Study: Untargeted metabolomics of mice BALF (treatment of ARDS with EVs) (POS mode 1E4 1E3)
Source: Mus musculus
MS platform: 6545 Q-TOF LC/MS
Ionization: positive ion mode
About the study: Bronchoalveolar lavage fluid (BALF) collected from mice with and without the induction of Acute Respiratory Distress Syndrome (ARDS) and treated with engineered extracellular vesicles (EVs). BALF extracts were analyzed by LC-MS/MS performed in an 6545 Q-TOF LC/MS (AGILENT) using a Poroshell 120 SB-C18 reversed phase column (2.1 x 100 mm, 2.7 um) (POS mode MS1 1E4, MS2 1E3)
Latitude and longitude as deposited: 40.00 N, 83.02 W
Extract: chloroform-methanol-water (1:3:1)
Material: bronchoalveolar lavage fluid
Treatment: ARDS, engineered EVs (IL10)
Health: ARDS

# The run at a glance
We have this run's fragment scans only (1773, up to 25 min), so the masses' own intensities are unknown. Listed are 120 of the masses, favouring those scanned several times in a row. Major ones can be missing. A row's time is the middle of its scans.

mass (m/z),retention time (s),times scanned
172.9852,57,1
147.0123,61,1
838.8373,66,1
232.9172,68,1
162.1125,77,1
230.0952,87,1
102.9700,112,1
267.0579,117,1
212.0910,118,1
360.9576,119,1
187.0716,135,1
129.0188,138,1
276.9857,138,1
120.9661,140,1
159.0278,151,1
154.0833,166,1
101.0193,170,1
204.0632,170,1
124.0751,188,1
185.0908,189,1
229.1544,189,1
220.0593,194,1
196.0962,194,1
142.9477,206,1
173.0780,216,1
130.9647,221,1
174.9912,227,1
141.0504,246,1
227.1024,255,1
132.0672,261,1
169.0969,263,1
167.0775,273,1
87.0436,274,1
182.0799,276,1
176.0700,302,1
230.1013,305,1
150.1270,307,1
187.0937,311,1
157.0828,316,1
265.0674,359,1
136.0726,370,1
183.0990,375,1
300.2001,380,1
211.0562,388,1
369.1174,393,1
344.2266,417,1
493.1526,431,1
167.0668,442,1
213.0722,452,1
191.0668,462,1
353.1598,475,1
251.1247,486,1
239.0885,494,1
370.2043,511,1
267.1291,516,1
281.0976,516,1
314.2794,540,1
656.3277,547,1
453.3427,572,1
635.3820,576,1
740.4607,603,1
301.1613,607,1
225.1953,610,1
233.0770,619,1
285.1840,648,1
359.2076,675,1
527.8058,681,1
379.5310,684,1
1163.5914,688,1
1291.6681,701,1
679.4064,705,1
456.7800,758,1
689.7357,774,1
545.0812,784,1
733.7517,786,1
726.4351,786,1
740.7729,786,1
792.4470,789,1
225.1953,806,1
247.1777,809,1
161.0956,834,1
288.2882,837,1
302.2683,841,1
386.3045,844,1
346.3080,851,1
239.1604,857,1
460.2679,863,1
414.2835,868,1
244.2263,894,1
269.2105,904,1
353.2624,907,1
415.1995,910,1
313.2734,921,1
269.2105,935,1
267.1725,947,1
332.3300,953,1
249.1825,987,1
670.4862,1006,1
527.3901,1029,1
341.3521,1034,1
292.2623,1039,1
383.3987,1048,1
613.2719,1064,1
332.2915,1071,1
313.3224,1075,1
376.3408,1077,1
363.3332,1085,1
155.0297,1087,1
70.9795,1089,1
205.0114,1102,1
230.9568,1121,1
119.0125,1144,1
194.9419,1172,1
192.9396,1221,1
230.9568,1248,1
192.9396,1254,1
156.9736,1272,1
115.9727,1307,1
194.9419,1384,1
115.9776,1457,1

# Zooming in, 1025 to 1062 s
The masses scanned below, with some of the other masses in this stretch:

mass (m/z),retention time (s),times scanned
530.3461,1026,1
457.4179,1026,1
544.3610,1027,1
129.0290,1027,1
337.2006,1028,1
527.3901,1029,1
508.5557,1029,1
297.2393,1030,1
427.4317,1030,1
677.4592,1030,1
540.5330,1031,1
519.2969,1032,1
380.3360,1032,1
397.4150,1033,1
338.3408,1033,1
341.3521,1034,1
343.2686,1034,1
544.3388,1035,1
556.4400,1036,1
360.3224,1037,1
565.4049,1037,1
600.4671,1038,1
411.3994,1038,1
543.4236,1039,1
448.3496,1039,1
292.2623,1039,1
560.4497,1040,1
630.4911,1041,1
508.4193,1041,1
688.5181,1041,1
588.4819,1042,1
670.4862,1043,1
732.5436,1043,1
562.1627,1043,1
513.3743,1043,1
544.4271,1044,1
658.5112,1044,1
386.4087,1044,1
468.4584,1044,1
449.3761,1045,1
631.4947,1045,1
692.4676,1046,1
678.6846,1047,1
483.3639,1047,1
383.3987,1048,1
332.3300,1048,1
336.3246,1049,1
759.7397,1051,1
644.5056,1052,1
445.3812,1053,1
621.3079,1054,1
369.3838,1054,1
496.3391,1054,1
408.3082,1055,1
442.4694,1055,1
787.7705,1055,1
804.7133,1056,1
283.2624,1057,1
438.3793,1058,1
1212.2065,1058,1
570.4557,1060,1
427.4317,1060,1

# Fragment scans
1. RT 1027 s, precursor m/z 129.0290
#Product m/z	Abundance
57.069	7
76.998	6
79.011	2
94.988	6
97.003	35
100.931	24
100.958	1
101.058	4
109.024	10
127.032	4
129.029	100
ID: Neutral losses: HF to 109.024, CH4O to 97.003.

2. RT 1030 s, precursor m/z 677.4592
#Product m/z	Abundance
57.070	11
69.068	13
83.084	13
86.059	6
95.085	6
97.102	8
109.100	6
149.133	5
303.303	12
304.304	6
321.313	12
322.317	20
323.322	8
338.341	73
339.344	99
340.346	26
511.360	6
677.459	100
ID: Unassigned.

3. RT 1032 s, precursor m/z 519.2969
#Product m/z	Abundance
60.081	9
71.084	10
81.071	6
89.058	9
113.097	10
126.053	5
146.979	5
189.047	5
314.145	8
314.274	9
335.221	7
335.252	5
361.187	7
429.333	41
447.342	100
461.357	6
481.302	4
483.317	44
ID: Unassigned.

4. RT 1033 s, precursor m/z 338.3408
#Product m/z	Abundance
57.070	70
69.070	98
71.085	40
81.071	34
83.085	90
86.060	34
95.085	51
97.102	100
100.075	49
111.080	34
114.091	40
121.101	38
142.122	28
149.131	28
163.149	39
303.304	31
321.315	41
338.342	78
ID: The ion is C22H44NO+. (p = 1.00). Likely class: Fatty Acyls.
Peak formulas, by exact mass: 57.070 C4H9+; 69.070 C5H9+; 71.085 C5H11+; 83.085 C6H11+; 86.060 C4H8NO+; 95.085 C7H11+; 97.102 C7H13+; 100.075 C5H10NO+; 111.080 C7H11O+; 114.091 C6H12NO+; 121.101 C9H13+; 142.122 C8H16NO+ loss of C14H28; 149.131 C11H17+; 163.149 C12H19+; 303.304 C22H39+ loss of H2O + NH3; 321.315 C22H41O+ loss of NH3; 338.342 precursor

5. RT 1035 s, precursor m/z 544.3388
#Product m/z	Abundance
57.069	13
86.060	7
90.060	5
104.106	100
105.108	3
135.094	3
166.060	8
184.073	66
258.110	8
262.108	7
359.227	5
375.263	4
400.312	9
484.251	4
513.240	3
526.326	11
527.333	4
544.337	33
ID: Fragments are those of a lysophosphatidylcholine. Mass fits LPC 20:4, C28H50NO7P, as [M+H]+.
Peak formulas, by exact mass: 57.069 C4H9+; 86.060 C4H8NO+; 104.106 C5H14NO+; 184.073 C5H15NO4P+; 258.110 C8H21NO6P+; 262.108 C14H16NO4+; 526.326 C28H49NO6P+ loss of H2O; 544.337 precursor

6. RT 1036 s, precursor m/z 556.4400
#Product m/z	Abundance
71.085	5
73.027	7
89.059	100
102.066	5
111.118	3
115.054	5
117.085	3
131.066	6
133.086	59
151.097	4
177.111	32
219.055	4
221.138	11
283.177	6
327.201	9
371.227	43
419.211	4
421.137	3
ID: Likely formula C28H58O9 ([M+NH4]+, ion C28H62NO9+). (p = 0.95). Likely class: Organooxygen compounds.
Possible structures for C28H58O9 [M+NH4]+ (probability): Octaethylene glycol monododecyl ether, CCCCCCCCCCCCOCCOCCOCCOCCOCCOCCOCCOCCO: 0.52; CCCCCCCCCCC(C)OCCOCCOCCOCCOCCOCCOCCOCCO (in silico): 0.04; CCCCCCCCCC(CC)OCCOCCOCCOCCOCCOCCOCCOCCO (in silico): 0.03; other: 0.41
Peak formulas, by exact mass: 71.085 C5H11+; 89.059 C4H9O2+; 115.054 C9H7+; 133.086 C6H13O3+; 177.111 C8H17O4+; 221.138 C10H21O5+; 327.201 C14H31O8+; 371.227 C16H35O9+ loss of C12H27N

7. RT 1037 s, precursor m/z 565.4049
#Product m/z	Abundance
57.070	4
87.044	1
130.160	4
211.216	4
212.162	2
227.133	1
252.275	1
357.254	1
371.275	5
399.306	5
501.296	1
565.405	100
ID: Ion formula probably C31H58NaO7+.
Peak formulas, by exact mass: 57.070 C4H9+; 87.044 C4H7O2+; 371.275 C19H40NaO5+ loss of C12H18O2; 399.306 C21H44NaO5+ loss of C10H14O2; 565.405 precursor

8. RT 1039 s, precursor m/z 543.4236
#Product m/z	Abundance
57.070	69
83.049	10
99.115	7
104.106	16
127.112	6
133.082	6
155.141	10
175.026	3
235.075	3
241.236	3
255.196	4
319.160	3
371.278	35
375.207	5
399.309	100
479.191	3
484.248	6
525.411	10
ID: Ion formula probably C31H59O7+. (p = 0.61).
Peak formulas, by exact mass: 57.070 C4H9+; 83.049 C5H7O+; 127.112 C8H15O+; 371.278 C21H39O5+ loss of C10H20O2; 399.309 C23H43O5+ loss of C8H16O2; 525.411 C31H57O6+ loss of H2O

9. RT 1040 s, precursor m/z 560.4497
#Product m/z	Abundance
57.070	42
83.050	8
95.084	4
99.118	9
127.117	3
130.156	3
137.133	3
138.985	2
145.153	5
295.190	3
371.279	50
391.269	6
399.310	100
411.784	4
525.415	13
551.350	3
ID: Ion formula probably C31H62NO7+.
Peak formulas, by exact mass: 57.070 C4H9+; 83.050 C5H7O+; 371.279 C21H39O5+ loss of C10H23NO2; 391.269 C20H39O7+ loss of C11H23N; 399.310 C23H43O5+ loss of C8H19NO2; 525.415 C31H57O6+ loss of H2O + NH3

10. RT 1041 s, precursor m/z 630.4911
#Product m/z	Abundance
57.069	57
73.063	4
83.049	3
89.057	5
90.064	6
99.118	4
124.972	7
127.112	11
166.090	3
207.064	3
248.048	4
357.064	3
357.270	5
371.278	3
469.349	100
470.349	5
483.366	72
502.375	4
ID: Likely formula C35H64O8 ([M+NH4]+, ion C35H68NO8+). (p = 0.95).
Possible structures for C35H64O8 [M+NH4]+ (probability): CCCCC(CC)C(=O)OCC(COC(=O)C(CC)CCC)(COC(=O)C(CC)CCC)COC(=O)C(CC)CCCC (in silico): 0.09; [2,2-bis(heptanoyloxymethyl)-3-octanoyloxypropyl] octanoate, CCCCCCCC(=O)OCC(COC(=O)CCCCCC)(COC(=O)CCCCCC)COC(=O)CCCCCCC: 0.08; other: 0.83
Peak formulas, by exact mass: 57.069 C4H9+; 127.112 C8H15O+; 469.349 C27H49O6+ loss of C8H19NO2; 470.349 C26H48NO6+ loss of C9H20O2; 483.366 C28H51O6+ loss of C7H17NO2

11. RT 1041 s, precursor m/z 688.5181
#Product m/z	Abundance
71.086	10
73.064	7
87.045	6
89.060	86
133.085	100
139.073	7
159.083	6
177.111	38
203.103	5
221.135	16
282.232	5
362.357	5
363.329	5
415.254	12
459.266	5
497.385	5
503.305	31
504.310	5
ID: Likely formula C34H70O12 ([M+NH4]+, ion C34H74NO12+). (p = 0.85). Likely class: Organooxygen compounds.
Possible structures for C34H70O12 [M+NH4]+ (probability): CCCCCCCCCCCCOCCOCCOCCOCCOCCOCCOCCOCCOCCOCCOCCO: 0.36; CCCCCCCCCCC(C)OCCOCCOCCOCCOCCOCCOCCOCCOCCOCCOCCO (in silico): 0.04; other: 0.60
Peak formulas, by exact mass: 71.086 C5H11+; 73.064 C4H9O+; 89.060 C4H9O2+; 133.085 C6H13O3+; 177.111 C8H17O4+; 415.254 C18H39O10+; 503.305 C22H47O12+ loss of C12H27N

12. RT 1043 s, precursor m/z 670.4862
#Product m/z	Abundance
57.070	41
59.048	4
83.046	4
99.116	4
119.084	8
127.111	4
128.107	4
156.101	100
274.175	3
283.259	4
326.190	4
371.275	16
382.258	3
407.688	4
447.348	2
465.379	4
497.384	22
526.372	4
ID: Ranked ion formulas (unconfirmed): C35H69NNaO9+ 0.09.

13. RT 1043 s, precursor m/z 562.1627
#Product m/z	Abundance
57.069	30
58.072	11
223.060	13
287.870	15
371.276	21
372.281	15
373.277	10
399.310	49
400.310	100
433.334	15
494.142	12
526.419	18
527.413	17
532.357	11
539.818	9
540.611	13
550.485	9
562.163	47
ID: Not annotated.

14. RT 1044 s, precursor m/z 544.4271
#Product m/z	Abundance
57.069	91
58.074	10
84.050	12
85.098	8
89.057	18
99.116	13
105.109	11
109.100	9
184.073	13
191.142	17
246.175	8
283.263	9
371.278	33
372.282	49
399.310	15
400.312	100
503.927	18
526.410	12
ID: No annotation.

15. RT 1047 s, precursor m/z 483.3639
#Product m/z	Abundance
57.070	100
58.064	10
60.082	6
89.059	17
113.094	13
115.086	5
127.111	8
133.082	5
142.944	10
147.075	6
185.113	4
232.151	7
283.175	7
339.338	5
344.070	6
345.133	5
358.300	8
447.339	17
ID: No confident match or formula.

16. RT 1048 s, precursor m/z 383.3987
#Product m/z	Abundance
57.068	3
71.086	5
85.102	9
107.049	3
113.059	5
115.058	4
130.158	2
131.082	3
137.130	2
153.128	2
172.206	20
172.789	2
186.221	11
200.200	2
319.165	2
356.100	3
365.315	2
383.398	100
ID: Ion formula probably C24H51N2O+. (p = 0.83).
Peak formulas, by exact mass: 71.086 C5H11+; 85.102 C6H13+; 130.158 C8H20N+; 153.128 C10H17O+; 172.206 C11H26N+; 186.221 C12H28N+ loss of C12H23NO; 200.200 C12H26NO+ loss of C12H25N; 383.398 precursor

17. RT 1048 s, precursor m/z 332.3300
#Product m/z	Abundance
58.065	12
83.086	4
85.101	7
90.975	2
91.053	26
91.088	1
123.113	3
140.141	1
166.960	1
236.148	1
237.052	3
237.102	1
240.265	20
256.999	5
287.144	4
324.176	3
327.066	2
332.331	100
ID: Unknown.

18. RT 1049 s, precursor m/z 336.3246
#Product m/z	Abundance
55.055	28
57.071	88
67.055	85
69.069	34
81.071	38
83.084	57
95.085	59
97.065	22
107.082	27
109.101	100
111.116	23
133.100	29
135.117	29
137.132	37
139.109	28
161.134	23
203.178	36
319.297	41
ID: The ion is C22H42NO+. (p = 0.97).
Peak formulas, by exact mass: 55.055 C4H7+; 57.071 C4H9+; 67.055 C5H7+; 69.069 C5H9+; 81.071 C6H9+; 95.085 C7H11+; 97.065 C6H9O+; 109.101 C8H13+; 111.116 C8H15+; 133.100 C10H13+; 135.117 C10H15+; 137.132 C10H17+ loss of C12H25NO; 319.297 C22H39O+ loss of NH3

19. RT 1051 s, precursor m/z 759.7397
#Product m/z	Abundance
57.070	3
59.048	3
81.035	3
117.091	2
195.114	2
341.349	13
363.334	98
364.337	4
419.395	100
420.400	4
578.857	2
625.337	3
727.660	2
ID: Likely formula C23H48N2O ([2M+Na]+, ion C46H96N4NaO2+). (p = 0.81). Likely class: Organic carbonic acids and derivatives. Another ion of the same compound would help confirm this.
Peak formulas, by exact mass: 341.349 C21H45N2O+; 419.395 C25H52N2NaO+

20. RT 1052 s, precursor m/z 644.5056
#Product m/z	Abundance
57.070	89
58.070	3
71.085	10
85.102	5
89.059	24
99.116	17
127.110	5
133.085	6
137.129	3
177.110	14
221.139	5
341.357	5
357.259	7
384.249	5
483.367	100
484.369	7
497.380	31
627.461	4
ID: Likely formula C36H66O8 ([M+NH4]+, ion C36H70NO8+). (p = 0.94).
Possible structures for C36H66O8 [M+NH4]+ (probability): 2,3,4-tris(2-ethylhexanoyloxy)butyl 2-ethylhexanoate, CCCCC(CC)C(=O)OCC(OC(=O)C(CC)CCCC)C(COC(=O)C(CC)CCCC)OC(=O)C(CC)CCCC: 0.19; CCCCC(CC)C(=O)OCC(COC(=O)C(CC)CCC)(COC(=O)C(CC)CCCC)COC(=O)C(CC)CCCC (in silico): 0.16; other: 0.65
Peak formulas, by exact mass: 57.070 C4H9+; 71.085 C5H11+; 85.102 C6H13+; 99.116 C7H15+; 483.367 C28H51O6+ loss of C8H19NO2; 497.380 C29H53O6+ loss of C7H17NO2

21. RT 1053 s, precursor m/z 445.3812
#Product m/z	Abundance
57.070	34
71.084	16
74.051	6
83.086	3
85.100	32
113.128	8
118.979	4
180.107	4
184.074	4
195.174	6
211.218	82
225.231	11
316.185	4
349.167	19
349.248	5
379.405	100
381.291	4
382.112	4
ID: Unknown.

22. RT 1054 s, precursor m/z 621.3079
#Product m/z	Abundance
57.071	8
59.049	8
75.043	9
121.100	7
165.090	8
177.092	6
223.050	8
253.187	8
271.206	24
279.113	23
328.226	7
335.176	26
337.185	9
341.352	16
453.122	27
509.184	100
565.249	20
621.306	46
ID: Likely formula C33H50O7P2 ([M+H]+, ion C33H51O7P2+). (p = 0.88).
Peak formulas, by exact mass: 57.071 C4H9+; 59.049 C3H7O+; 75.043 C3H7O2+; 121.100 C9H13+; 165.090 C10H13O2+; 271.206 C19H27O+; 453.122 C21H27O7P2+ loss of C12H24; 509.184 C25H35O7P2+ loss of C8H16; 565.249 C29H43O7P2+ loss of C4H8; 621.306 precursor

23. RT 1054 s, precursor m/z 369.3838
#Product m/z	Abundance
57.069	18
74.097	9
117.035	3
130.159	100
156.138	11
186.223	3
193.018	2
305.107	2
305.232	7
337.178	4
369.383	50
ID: Likely formula C23H48N2O ([M+H]+, ion C23H49N2O+). (p = 0.88). Likely class: Organic carbonic acids and derivatives.
Possible structures for C23H48N2O [M+H]+ (probability): CCCCCCCCCCCCCCNC(=O)N(CCCC)CCCC (in silico): 0.14; other: 0.86
Peak formulas, by exact mass: 57.069 C4H9+; 74.097 C4H12N+; 130.159 C8H20N+; 156.138 C9H18NO+; 369.383 precursor

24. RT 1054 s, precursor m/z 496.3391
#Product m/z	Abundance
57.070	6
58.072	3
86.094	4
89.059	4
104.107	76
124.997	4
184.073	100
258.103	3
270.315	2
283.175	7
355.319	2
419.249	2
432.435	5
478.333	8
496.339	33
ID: lysophosphatidylcholine; LPC 16:0; C24H50NO7P; [M+H]+.
Peak formulas, by exact mass: 57.070 C4H9+; 104.107 C5H14NO+; 184.073 C5H15NO4P+; 496.339 precursor

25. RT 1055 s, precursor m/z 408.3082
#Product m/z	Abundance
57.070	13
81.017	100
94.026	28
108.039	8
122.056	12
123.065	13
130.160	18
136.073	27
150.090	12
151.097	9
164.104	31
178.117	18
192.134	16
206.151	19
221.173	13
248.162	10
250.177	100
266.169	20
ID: Not annotated.

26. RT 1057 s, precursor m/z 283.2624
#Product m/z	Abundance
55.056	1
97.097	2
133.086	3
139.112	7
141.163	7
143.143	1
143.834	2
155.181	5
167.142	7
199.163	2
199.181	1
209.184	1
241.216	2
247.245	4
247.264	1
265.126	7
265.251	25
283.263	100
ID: Likely formula C18H34O2 ([M+H]+, ion C18H35O2+). (p = 0.96).
Peak formulas, by exact mass: 139.112 C9H15O+ loss of C9H20O; 141.163 C10H21+ loss of C8H14O2; 167.142 C11H19O+ loss of C7H16O; 241.216 C15H29O2+ loss of C3H6; 265.251 C18H33O+ loss of H2O; 283.263 precursor

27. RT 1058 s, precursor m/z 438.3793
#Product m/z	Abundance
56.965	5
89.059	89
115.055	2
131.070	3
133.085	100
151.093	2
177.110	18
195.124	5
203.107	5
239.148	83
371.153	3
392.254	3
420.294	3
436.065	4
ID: Likely formula C23H48O6 ([M+NH4]+, ion C23H52NO6+). (p = 0.88). Likely class: Organooxygen compounds.
Possible structures for C23H48O6 [M+NH4]+ (probability): 2-[2-[2-[2-(2-tridecoxyethoxy)ethoxy]ethoxy]ethoxy]ethanol, CCCCCCCCCCCCCOCCOCCOCCOCCOCCO: 0.13; CCCCCCCCCCCC(C)OCCOCCOCCOCCOCCO (in silico): 0.08; CCCCCCCC(CCCCC)OCCOCCOCCOCCOCCO: 0.03; other: 0.76
Peak formulas, by exact mass: 195.124 C8H19O5+; 239.148 C10H23O6+ loss of C13H29N

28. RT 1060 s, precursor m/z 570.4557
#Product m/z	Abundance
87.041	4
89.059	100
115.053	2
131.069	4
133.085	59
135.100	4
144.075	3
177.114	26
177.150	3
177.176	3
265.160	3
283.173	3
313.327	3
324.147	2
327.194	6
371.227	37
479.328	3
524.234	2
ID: The ion is C29H64NO9+. (p = 0.97). Likely class: Organooxygen compounds.
Peak formulas, by exact mass: 89.059 C4H9O2+; 131.069 C6H11O3+; 133.085 C6H13O3+; 371.227 C16H35O9+ loss of C13H29N

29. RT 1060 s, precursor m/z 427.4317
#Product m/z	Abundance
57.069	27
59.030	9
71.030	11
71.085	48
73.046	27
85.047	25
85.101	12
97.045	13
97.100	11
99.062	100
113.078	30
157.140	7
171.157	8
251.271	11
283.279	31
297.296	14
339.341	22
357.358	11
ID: Unassigned.

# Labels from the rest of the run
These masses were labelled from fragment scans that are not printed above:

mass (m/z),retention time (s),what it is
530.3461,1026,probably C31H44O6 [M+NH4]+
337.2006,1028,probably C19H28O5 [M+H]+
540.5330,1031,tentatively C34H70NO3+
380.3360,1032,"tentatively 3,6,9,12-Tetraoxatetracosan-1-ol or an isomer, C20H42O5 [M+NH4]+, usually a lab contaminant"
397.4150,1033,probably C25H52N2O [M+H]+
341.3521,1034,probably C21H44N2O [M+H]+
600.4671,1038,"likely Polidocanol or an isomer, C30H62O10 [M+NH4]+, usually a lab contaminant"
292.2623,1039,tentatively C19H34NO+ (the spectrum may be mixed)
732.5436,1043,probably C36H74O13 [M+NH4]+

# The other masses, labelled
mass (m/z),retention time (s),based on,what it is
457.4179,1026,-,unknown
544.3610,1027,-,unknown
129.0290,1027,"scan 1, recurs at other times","unknown (perhaps background, or a peak's tail)"
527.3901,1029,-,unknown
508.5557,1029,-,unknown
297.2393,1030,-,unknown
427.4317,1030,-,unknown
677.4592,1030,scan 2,unknown
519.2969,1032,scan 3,unknown
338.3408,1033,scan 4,C22H44NO+
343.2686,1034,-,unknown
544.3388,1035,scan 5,"LPC 20:4, C28H50NO7P [M+H]+"
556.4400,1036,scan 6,probably C28H58O9 [M+NH4]+
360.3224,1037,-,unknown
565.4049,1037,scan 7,tentatively C31H58NaO7+
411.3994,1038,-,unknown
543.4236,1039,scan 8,tentatively C31H59O7+
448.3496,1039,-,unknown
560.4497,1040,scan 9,tentatively C31H62NO7+
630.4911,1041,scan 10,probably C35H64O8 [M+NH4]+
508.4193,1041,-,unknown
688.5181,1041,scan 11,probably C34H70O12 [M+NH4]+
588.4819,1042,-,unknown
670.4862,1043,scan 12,unknown
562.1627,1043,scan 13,unknown
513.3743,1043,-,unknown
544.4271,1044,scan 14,unknown
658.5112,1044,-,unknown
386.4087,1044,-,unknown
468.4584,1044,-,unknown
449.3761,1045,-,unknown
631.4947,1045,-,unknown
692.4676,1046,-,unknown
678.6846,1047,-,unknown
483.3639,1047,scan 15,unknown
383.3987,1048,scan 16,tentatively C24H51N2O+
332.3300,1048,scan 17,unknown
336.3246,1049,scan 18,C22H42NO+
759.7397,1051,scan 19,probably C23H48N2O [2M+Na]+
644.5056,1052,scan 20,probably C36H66O8 [M+NH4]+
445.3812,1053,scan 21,unknown
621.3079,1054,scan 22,probably C33H50O7P2 [M+H]+
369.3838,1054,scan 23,probably C23H48N2O [M+H]+
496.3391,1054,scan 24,"LPC 16:0, C24H50NO7P [M+H]+"
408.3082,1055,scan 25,unknown
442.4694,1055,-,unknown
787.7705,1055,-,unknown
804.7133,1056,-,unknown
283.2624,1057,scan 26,probably C18H34O2 [M+H]+
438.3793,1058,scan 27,probably C23H48O6 [M+NH4]+
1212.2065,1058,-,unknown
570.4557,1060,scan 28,C29H64NO9+
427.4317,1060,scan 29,unknown